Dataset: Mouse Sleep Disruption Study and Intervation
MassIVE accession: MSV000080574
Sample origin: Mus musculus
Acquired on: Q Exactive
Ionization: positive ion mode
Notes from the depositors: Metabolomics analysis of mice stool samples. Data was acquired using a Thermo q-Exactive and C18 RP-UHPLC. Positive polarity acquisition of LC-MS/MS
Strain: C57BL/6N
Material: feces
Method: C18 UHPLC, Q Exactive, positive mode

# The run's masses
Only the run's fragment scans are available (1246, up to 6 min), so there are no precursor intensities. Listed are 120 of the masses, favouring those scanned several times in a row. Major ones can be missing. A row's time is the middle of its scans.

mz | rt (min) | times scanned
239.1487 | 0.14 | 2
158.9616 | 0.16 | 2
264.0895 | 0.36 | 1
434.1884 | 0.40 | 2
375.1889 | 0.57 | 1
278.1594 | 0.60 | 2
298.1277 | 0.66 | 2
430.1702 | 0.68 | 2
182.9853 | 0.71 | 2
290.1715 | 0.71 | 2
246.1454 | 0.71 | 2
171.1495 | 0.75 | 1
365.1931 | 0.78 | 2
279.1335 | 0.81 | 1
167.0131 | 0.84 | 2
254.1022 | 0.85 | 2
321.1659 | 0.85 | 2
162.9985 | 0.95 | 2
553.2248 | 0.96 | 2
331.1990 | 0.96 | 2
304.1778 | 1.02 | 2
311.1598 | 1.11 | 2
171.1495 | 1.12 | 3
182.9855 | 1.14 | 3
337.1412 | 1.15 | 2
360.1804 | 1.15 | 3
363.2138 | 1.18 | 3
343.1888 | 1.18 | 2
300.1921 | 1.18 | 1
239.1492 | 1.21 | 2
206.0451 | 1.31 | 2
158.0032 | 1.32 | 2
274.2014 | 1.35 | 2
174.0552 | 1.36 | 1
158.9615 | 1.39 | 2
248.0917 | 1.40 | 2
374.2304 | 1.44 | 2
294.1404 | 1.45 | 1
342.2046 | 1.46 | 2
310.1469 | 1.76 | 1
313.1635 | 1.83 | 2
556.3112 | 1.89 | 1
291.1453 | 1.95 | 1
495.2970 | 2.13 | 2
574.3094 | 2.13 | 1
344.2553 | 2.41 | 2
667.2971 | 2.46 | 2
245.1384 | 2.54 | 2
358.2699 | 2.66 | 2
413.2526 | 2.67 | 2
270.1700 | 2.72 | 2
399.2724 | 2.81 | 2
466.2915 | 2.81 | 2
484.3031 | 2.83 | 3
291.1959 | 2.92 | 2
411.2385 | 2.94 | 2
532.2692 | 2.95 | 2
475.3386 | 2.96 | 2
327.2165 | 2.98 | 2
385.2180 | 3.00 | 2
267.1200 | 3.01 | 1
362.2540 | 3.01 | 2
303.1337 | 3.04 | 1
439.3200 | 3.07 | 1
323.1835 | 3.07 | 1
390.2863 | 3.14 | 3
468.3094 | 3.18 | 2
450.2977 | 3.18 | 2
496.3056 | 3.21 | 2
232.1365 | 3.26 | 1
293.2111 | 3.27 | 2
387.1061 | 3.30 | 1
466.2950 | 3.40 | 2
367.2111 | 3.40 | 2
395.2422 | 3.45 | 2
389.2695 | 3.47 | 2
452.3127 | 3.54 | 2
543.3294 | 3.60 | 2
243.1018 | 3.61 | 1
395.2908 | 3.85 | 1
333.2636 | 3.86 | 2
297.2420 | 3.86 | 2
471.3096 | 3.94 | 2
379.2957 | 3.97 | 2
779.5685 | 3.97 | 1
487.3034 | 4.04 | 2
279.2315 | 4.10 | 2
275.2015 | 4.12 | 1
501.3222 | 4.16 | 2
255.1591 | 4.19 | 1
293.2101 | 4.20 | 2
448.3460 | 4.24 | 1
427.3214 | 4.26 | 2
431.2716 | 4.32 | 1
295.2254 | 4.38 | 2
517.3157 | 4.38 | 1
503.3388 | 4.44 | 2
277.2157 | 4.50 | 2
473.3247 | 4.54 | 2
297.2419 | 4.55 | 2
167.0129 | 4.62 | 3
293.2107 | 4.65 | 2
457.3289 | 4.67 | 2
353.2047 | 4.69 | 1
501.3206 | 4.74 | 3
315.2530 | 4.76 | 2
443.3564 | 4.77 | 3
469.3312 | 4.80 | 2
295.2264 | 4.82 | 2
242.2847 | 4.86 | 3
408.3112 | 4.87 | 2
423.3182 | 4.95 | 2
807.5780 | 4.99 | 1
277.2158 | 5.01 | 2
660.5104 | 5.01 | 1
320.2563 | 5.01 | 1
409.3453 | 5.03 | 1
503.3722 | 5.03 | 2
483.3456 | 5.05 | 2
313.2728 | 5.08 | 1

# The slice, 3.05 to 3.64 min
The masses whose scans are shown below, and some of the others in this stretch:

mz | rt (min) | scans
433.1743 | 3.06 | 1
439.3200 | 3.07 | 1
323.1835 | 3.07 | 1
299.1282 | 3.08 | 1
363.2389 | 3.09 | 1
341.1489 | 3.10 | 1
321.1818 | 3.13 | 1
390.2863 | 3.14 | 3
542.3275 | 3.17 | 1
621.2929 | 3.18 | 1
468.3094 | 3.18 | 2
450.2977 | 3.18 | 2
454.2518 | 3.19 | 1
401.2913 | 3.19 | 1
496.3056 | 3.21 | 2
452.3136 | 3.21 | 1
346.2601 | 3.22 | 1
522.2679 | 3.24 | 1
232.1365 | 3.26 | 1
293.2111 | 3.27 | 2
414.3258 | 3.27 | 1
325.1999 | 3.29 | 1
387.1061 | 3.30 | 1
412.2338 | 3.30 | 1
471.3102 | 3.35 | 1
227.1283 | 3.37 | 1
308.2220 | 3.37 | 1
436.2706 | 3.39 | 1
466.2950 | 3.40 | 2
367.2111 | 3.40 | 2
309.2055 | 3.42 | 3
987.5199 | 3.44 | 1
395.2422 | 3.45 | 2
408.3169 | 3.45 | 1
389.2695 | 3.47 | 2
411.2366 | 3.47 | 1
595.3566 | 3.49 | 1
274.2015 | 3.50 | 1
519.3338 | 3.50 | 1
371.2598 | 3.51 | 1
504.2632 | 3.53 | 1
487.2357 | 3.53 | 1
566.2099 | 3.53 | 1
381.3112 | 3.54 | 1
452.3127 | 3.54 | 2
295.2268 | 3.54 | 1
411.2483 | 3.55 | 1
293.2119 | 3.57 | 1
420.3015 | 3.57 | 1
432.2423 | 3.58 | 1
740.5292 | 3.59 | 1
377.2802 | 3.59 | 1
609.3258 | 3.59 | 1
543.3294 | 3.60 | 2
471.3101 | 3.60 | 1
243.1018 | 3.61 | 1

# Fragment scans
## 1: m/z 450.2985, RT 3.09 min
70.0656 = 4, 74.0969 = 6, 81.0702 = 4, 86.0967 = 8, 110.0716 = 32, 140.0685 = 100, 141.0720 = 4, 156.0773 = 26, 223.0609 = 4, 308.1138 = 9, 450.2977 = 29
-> Best ion formula, uncertain: C24H40N3O5+. A better scan would help confirm this. Some main peaks are unassigned, so the spectrum may be mixed.

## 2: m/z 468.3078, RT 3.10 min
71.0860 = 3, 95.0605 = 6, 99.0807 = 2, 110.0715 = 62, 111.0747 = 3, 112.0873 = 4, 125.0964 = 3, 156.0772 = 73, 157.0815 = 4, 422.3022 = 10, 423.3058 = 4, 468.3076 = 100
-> Level 3: related to *NC(Cc1cnc[nH]1)C(=O)O with * = one 13:1 alkyl chain, with +C5H8O4 (+132.0423 Da). (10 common, 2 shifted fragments) Likely C24H41N3O6, observed as [M+H]+. The formula is firmer than the structure.
Peak assignments:
- 468.3076 C24H42N3O6+ precursor
- 422.3022 C23H40N3O4+
- 156.0772 C6H10N3O2+
- 112.0873 C5H10N3+
- 110.0715 C5H8N3+
- 95.0605 C5H7N2+

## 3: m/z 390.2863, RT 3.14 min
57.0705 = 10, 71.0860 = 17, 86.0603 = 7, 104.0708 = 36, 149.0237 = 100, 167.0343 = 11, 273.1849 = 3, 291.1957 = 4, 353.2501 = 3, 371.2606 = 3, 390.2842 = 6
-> Small ions: 104.0708 C4H10NO2+, 86.0603 C4H8NO+, 71.0860 C5H11+, 57.0705 C4H9+.

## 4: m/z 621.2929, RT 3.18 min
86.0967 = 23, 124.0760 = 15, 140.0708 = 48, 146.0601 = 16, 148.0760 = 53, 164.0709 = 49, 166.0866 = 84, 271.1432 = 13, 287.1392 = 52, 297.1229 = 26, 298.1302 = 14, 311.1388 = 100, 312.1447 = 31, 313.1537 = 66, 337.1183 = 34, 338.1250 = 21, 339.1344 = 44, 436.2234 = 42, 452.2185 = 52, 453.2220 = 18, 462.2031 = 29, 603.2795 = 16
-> C33H41N4O8+; most likely C33H40N4O8 as [M+H]+. No structure assigned.
Peak assignments:
- 603.2795 C33H39N4O7+
- 462.2031 C26H28N3O5+
- 452.2185 C25H30N3O5+
- 436.2234 C25H30N3O4+
- 339.1344 C19H19N2O4+
- 338.1250 C16H20NO7+
- 337.1183 C19H17N2O4+
- 313.1537 C18H21N2O3+
- 311.1388 C18H19N2O3+
- 298.1302 C14H20NO6+
- 297.1229 C17H17N2O3+
- 287.1392 C16H19N2O3+
- 271.1432 C16H19N2O2+
- 166.0866 C9H12NO2+
- 164.0709 C9H10NO2+
- 148.0760 C9H10NO+
- 146.0601 C9H8NO+
- 140.0708 C7H10NO2+
- 124.0760 C7H10NO+
- 86.0967 C5H12N+

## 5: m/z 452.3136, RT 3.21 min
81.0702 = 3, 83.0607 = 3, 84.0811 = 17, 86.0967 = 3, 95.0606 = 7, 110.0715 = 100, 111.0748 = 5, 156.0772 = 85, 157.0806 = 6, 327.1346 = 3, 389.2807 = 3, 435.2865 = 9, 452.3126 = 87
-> Best ion formula, uncertain: C24H42N3O5+. A better scan would help confirm this.
Peak assignments:
- 452.3126 C24H42N3O5+ precursor
- 435.2865 C24H39N2O5+
- 156.0772 C6H10N3O2+
- 110.0715 C5H8N3+
- 95.0606 C5H7N2+
- 84.0811 C5H10N+

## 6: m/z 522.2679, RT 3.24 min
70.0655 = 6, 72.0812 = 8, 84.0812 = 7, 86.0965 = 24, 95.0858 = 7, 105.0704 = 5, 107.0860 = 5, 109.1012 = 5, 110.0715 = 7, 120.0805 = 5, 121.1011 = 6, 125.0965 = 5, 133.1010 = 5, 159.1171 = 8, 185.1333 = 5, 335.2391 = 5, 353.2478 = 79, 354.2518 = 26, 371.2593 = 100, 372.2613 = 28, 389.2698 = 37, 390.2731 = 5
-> Best ion formula, uncertain: C28H36N5O5+. A better scan would help confirm this.

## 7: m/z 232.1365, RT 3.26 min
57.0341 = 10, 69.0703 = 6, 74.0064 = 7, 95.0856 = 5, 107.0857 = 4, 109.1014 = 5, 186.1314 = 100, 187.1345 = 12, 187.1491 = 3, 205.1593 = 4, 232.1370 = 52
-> C11H22NO2S+; most likely C11H21NO2S as [M+H]+. No structure assigned.
Peak assignments:
- 232.1370 C11H22NO2S+ precursor
- 186.1314 C10H20NS+
- 109.1014 C8H13+
- 107.0857 C8H11+
- 95.0856 C7H11+
- 74.0064 C2H4NS+
- 69.0703 C5H9+
- 57.0341 C3H5O+
Chance of each structure for C11H21NO2S [M+H]+:
- 2-heptyl-1,3-thiazolidine-4-carboxylic acid, CCCCCCCC1NC(C(=O)O)CS1: 0.35
- 2-hexyl-1,3-thiazinane-4-carboxylic acid, CCCCCCC1NC(C(=O)O)CCS1: 0.03
- not listed: 0.62

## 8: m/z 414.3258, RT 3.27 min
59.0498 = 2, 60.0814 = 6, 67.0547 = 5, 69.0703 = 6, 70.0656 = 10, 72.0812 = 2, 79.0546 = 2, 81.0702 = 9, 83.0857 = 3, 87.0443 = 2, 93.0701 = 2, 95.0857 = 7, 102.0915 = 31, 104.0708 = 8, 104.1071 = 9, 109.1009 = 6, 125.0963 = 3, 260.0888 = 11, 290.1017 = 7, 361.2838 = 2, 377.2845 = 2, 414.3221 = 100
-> Small ions: 109.1009 C8H13+, 104.1071 C5H14NO+, 104.0708 C4H10NO2+, 95.0857 C7H11+, 93.0701 C7H9+, 87.0443 C4H7O2+, 83.0857 C6H11+, 81.0702 C6H9+, 79.0546 C6H7+, 72.0812 C4H10N+, 70.0656 C4H8N+, 69.0703 C5H9+, 67.0547 C5H7+, 60.0814 C3H10N+, 59.0498 C3H7O+.

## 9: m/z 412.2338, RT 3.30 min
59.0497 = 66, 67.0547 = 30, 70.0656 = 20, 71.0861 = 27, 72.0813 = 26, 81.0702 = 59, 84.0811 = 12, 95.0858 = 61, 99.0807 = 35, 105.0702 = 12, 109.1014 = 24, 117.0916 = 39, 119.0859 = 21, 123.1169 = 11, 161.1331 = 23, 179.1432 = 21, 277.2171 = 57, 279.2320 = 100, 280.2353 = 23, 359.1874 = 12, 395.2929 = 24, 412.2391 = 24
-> Best ion formula, uncertain: C18H38NO7S+.
Peak assignments:
- 412.2391 C18H38NO7S+ precursor
- 359.1874 C18H31O5S+
- 179.1432 C12H19O+
- 161.1331 C12H17+
- 123.1169 C9H15+
- 119.0859 C9H11+
- 117.0916 C6H13O2+
- 109.1014 C8H13+
- 105.0702 C8H9+
- 99.0807 C6H11O+
- 95.0858 C7H11+
- 81.0702 C6H9+
- 71.0861 C5H11+
- 67.0547 C5H7+
- 59.0497 C3H7O+

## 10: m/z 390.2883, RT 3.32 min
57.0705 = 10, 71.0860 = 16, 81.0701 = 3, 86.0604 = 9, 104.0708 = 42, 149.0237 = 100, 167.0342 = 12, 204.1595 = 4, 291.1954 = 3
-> Best ion formula, uncertain: C20H40NO6+. This ion alone may not settle the call.
Peak assignments:
- 204.1595 C10H22NO3+
- 167.0342 C8H7O4+
- 149.0237 C8H5O3+
- 71.0860 C5H11+
- 57.0705 C4H9+

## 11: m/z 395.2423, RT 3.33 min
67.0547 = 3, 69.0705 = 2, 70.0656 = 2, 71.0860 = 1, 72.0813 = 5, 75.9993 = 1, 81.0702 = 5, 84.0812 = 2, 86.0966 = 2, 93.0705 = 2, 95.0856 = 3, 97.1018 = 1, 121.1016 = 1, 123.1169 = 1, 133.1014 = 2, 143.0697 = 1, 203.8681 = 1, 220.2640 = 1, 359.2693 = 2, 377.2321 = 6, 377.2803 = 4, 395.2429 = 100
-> Precursor loses H2O to 377.2321. Small ions: 133.1014 C10H13+, 123.1169 C9H15+, 97.1018 C7H13+, 95.0856 C7H11+, 93.0705 C7H9+, 86.0966 C5H12N+, 84.0812 C5H10N+, 81.0702 C6H9+, 72.0813 C4H10N+, 71.0860 C5H11+, 70.0656 C4H8N+, 69.0705 C5H9+, 67.0547 C5H7+. Ranked ion formulas (unconfirmed): C23H31N4O2+ 0.09.

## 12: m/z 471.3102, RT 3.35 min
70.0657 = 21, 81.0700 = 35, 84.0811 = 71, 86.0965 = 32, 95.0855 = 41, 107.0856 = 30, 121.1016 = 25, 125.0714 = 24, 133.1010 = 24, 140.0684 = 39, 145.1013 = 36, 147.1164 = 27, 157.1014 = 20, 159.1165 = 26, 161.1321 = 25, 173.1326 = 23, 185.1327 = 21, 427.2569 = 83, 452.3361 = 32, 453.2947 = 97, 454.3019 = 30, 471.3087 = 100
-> Small ions: 173.1326 C13H17+, 161.1321 C12H17+, 159.1165 C12H15+, 157.1014 C12H13+, 147.1164 C11H15+, 145.1013 C11H13+, 133.1010 C10H13+, 107.0856 C8H11+, 95.0855 C7H11+, 86.0965 C5H12N+, 84.0811 C5H10N+, 81.0700 C6H9+, 70.0657 C4H8N+.

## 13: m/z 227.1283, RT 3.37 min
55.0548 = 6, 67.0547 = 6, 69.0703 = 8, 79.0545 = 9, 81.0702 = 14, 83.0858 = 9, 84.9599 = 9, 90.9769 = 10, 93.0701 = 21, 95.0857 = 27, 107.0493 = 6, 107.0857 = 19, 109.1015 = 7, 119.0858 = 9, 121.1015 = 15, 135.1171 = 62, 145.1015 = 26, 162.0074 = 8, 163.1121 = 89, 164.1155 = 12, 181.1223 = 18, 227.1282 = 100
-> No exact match. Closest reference: Dodecanedioic acid, O=C(O)CCCCCCCCCCC(=O)O ([M+H]+ 231.1591), shifted by -4.0313 (-H4). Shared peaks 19, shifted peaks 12. Likely C12H18O4, observed as [M+H]+. Treat the relationship as a lead only.
Peak assignments:
- 227.1282 C12H19O4+ precursor
- 181.1223 C11H17O2+
- 163.1121 C11H15O+
- 145.1015 C11H13+
- 135.1171 C10H15+
- 119.0858 C9H11+
- 109.1015 C8H13+
- 107.0857 C8H11+
- 107.0493 C7H7O+
- 95.0857 C7H11+
- 93.0701 C7H9+
- 83.0858 C6H11+
- 81.0702 C6H9+
- 79.0545 C6H7+
- 69.0703 C5H9+
- 67.0547 C5H7+
- 55.0548 C4H7+

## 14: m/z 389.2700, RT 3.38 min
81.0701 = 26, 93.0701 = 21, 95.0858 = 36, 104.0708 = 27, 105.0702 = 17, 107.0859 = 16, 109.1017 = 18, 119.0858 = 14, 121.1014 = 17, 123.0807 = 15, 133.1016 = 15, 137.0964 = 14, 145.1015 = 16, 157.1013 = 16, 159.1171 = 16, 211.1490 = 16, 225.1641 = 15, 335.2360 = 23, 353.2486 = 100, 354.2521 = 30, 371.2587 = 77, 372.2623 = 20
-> C24H37O4+; most likely C24H40O6 as [M+H-2H2O]+. No structure assigned. Likely class: Steroids and steroid derivatives.
Peak assignments:
- 371.2587 C24H35O3+
- 353.2486 C24H33O2+
- 335.2360 C24H31O+
- 225.1641 C17H21+
- 211.1490 C16H19+
- 159.1171 C12H15+
- 157.1013 C12H13+
- 145.1015 C11H13+
- 137.0964 C9H13O+
- 133.1016 C10H13+
- 123.0807 C8H11O+
- 119.0858 C9H11+
- 109.1017 C8H13+
- 107.0859 C8H11+
- 105.0702 C8H9+
- 95.0858 C7H11+
- 93.0701 C7H9+
- 81.0701 C6H9+
Chance of each structure:
- 3beta,7alpha,12alpha-Trihydroxychol-5-en-24-oic Acid, CC(CCC(=O)O)C1CCC2C3C(O)C=C4CC(O)CCC4(C)C3CC(O)C12C as [M+H-H2O]+: 0.11
- CC(CCC(=O)O)C1CCC2C3C(O)C(O)C4CC(O)CCC4(C)C3CC(O)C12C as [M+H-2H2O]+: 0.05
- CC(CCC(=O)O)C1CCC2C3C(=O)C(O)C4CC(O)CCC4(C)C3CCC12C as [M+H-H2O]+: 0.04
- not listed: 0.80

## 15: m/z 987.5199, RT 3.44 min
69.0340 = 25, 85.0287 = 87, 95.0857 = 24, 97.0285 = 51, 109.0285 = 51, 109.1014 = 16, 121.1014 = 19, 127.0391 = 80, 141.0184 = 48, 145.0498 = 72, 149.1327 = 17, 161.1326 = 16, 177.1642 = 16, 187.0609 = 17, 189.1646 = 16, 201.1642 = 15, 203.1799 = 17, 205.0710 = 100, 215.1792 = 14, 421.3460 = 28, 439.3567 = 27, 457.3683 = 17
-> Composition C49H79O20+; not identified further.
Peak assignments:
- 457.3683 C30H49O3+
- 439.3567 C30H47O2+
- 421.3460 C30H45O+
- 215.1792 C16H23+
- 205.0710 C8H13O6+
- 203.1799 C15H23+
- 201.1642 C15H21+
- 189.1646 C14H21+
- 187.0609 C8H11O5+
- 177.1642 C13H21+
- 161.1326 C12H17+
- 149.1327 C11H17+
- 145.0498 C6H9O4+
- 141.0184 C6H5O4+
- 127.0391 C6H7O3+
- 109.1014 C8H13+
- 109.0285 C6H5O2+
- 97.0285 C5H5O2+
- 95.0857 C7H11+
- 85.0287 C4H5O2+
- 69.0340 C4H5O+

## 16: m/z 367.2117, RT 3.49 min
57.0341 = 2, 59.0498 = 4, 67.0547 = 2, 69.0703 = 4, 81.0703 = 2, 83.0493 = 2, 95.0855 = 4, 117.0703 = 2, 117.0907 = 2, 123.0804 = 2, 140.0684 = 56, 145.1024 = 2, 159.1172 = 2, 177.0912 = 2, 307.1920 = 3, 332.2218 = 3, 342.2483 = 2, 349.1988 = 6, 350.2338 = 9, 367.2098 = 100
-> Best ion formula, uncertain: C18H32NaO6+. A better scan would help confirm this.

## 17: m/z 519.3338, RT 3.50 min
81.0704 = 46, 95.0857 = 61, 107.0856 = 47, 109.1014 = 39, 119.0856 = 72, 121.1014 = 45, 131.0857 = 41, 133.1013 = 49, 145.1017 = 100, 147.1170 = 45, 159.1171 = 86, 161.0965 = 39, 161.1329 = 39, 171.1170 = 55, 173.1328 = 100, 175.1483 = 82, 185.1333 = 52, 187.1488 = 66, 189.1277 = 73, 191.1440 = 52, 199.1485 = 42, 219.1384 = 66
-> C30H47O7+; most likely C30H46O7 as [M+H]+. No structure assigned.
Peak assignments:
- 219.1384 C14H19O2+
- 199.1485 C15H19+
- 191.1440 C13H19O+
- 189.1277 C13H17O+
- 187.1488 C14H19+
- 185.1333 C14H17+
- 175.1483 C13H19+
- 173.1328 C13H17+
- 171.1170 C13H15+
- 161.1329 C12H17+
- 161.0965 C11H13O+
- 159.1171 C12H15+
- 147.1170 C11H15+
- 145.1017 C11H13+
- 133.1013 C10H13+
- 131.0857 C10H11+
- 119.0856 C9H11+
- 109.1014 C8H13+
- 107.0856 C8H11+
- 95.0857 C7H11+
- 81.0704 C6H9+

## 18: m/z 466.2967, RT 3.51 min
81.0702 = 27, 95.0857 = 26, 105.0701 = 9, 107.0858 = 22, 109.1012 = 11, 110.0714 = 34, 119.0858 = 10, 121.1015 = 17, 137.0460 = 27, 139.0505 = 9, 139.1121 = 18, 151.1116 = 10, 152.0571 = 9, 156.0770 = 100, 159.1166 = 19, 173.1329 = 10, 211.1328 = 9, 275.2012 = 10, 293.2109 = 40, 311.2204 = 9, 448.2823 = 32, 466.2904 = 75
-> Small ions: 173.1329 C13H17+, 159.1166 C12H15+, 119.0858 C9H11+, 109.1012 C8H13+, 107.0858 C8H11+, 105.0701 C8H9+, 95.0857 C7H11+, 81.0702 C6H9+.

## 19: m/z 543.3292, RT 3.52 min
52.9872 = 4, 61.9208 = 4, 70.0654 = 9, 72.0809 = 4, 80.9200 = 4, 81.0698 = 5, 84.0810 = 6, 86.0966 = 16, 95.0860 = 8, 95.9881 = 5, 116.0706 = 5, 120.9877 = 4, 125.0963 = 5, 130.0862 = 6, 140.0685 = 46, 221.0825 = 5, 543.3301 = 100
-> Small ions: 116.0706 C5H10NO2+, 95.0860 C7H11+, 86.0966 C5H12N+, 84.0810 C5H10N+, 81.0698 C6H9+, 72.0809 C4H10N+, 70.0654 C4H8N+.

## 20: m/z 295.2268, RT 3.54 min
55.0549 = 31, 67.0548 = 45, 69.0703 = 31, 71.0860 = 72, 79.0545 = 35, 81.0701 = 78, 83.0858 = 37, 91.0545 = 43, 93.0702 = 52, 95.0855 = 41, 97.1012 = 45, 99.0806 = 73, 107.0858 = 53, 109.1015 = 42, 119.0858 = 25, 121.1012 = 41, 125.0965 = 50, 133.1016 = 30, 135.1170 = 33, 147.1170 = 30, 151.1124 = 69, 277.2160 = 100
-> A weak lead: FA 18:3;O, C18H30O3, [M+H]+.
Peak assignments:
- 277.2160 C18H29O2+
- 151.1124 C10H15O+
- 147.1170 C11H15+
- 135.1170 C10H15+
- 133.1016 C10H13+
- 125.0965 C8H13O+
- 119.0858 C9H11+
- 109.1015 C8H13+
- 107.0858 C8H11+
- 99.0806 C6H11O+
- 97.1012 C7H13+
- 95.0855 C7H11+
- 93.0702 C7H9+
- 91.0545 C7H7+
- 83.0858 C6H11+
- 81.0701 C6H9+
- 79.0545 C6H7+
- 71.0860 C5H11+
- 69.0703 C5H9+
- 67.0548 C5H7+
- 55.0549 C4H7+

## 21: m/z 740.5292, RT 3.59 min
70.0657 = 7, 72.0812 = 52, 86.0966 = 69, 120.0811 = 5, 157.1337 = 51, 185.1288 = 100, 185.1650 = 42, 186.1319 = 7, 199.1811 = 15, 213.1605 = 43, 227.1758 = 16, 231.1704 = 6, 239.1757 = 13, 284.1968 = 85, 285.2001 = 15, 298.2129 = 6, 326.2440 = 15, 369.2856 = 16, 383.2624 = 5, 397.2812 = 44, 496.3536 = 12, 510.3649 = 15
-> C37H70N7O8+; most likely C37H69N7O8 as [M+H]+. No structure assigned.
Peak assignments:
- 496.3536 C25H46N5O5+
- 369.2856 C19H37N4O3+
- 326.2440 C17H32N3O3+
- 298.2129 C15H28N3O3+
- 284.1968 C14H26N3O3+
- 239.1757 C13H23N2O2+
- 231.1704 C11H23N2O3+
- 227.1758 C12H23N2O2+
- 213.1605 C11H21N2O2+
- 199.1811 C11H23N2O+
- 185.1650 C10H21N2O+
- 185.1288 C9H17N2O2+
- 157.1337 C8H17N2O+
- 120.0811 C8H10N+
- 86.0966 C5H12N+
- 72.0812 C4H10N+
- 70.0657 C4H8N+

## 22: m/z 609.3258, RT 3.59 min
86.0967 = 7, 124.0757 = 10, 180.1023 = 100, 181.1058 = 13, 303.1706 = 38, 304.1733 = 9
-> Best ion formula, uncertain: C33H45N4O7+.
Peak assignments:
- 303.1706 C17H23N2O3+
- 180.1023 C10H14NO2+
- 124.0757 C7H10NO+
- 86.0967 C5H12N+

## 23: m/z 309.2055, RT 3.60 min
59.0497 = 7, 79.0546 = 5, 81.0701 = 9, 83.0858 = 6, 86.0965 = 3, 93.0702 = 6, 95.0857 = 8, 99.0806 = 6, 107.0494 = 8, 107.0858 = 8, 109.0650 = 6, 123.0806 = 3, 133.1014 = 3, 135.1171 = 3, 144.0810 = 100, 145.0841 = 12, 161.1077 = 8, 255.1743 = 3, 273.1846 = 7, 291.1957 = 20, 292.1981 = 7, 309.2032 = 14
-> Composition C18H29O4+; not identified further. Some main peaks are unassigned, so the spectrum may be mixed.

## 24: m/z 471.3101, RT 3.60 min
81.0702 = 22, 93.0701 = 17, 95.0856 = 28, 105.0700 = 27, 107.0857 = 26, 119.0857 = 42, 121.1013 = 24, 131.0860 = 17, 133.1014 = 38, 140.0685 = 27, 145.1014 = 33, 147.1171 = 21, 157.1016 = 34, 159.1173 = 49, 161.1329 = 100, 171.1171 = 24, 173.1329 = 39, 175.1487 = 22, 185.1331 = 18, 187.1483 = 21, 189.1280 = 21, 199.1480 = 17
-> C29H43O5+; most likely C29H42O5 as [M+H]+. No structure assigned.
Peak assignments:
- 199.1480 C15H19+
- 189.1280 C13H17O+
- 187.1483 C14H19+
- 185.1331 C14H17+
- 175.1487 C13H19+
- 173.1329 C13H17+
- 171.1171 C13H15+
- 161.1329 C12H17+
- 159.1173 C12H15+
- 157.1016 C12H13+
- 147.1171 C11H15+
- 145.1014 C11H13+
- 133.1014 C10H13+
- 131.0860 C10H11+
- 119.0857 C9H11+
- 107.0857 C8H11+
- 105.0700 C8H9+
- 95.0856 C7H11+
- 93.0701 C7H9+
- 81.0702 C6H9+

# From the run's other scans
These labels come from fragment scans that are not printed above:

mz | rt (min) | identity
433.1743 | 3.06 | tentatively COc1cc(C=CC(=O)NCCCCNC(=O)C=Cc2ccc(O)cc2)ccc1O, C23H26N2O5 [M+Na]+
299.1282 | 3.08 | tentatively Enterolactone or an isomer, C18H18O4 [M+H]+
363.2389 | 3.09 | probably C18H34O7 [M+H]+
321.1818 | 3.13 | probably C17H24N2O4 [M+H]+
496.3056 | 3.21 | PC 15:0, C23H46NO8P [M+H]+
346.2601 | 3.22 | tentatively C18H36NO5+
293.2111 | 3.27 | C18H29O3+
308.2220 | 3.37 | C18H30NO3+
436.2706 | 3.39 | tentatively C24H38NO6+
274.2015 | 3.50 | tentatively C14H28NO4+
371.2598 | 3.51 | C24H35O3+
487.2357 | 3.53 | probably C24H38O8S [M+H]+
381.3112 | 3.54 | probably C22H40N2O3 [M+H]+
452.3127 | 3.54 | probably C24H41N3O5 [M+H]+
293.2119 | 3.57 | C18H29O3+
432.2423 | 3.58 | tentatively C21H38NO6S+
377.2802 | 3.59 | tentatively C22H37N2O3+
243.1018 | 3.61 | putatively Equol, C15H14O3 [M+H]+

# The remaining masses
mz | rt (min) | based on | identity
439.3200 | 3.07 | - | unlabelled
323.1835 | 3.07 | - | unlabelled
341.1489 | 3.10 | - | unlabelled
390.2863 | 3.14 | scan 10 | tentatively C20H40NO6+
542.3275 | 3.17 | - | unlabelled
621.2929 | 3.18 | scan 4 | probably C33H40N4O8 [M+H]+
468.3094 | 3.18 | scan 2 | probably C24H41N3O6 [M+H]+
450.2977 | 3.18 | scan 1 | tentatively C24H40N3O5+ (the spectrum may be mixed)
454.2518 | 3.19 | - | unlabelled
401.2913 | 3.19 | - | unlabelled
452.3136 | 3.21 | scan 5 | tentatively C24H42N3O5+
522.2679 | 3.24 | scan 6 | tentatively C28H36N5O5+
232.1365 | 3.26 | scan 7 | probably C11H21NO2S [M+H]+
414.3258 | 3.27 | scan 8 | unlabelled
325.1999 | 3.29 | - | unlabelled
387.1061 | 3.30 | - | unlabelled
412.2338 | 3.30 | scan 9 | tentatively C18H38NO7S+
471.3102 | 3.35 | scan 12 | unlabelled
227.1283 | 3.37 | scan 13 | probably C12H18O4 [M+H]+
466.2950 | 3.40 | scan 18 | unlabelled
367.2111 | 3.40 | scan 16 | tentatively C18H32NaO6+
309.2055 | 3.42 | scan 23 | probably C18H29O4+ (the spectrum may be mixed)
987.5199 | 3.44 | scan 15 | C49H79O20+
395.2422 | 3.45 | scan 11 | unlabelled
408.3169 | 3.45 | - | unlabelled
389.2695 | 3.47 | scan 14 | probably C24H40O6 [M+H-2H2O]+
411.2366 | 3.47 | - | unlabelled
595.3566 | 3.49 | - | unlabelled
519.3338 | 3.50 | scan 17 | probably C30H46O7 [M+H]+
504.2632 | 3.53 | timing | probably [M+NH4]+ of the molecule that gives 487.2357 (C24H38O8S)
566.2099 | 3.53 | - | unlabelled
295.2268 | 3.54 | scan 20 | tentatively FA 18:3;O, C18H30O3 [M+H]+
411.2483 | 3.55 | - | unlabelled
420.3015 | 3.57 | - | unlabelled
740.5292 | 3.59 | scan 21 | probably C37H69N7O8 [M+H]+
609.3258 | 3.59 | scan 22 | tentatively C33H45N4O7+
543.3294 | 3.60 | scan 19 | unlabelled
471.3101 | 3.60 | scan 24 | probably C29H42O5 [M+H]+

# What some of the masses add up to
- At 3.53 min, 2 masses probably come from one molecule, C24H38O8S: 487.2357 [M+H]+ and 504.2632 [M+NH4]+.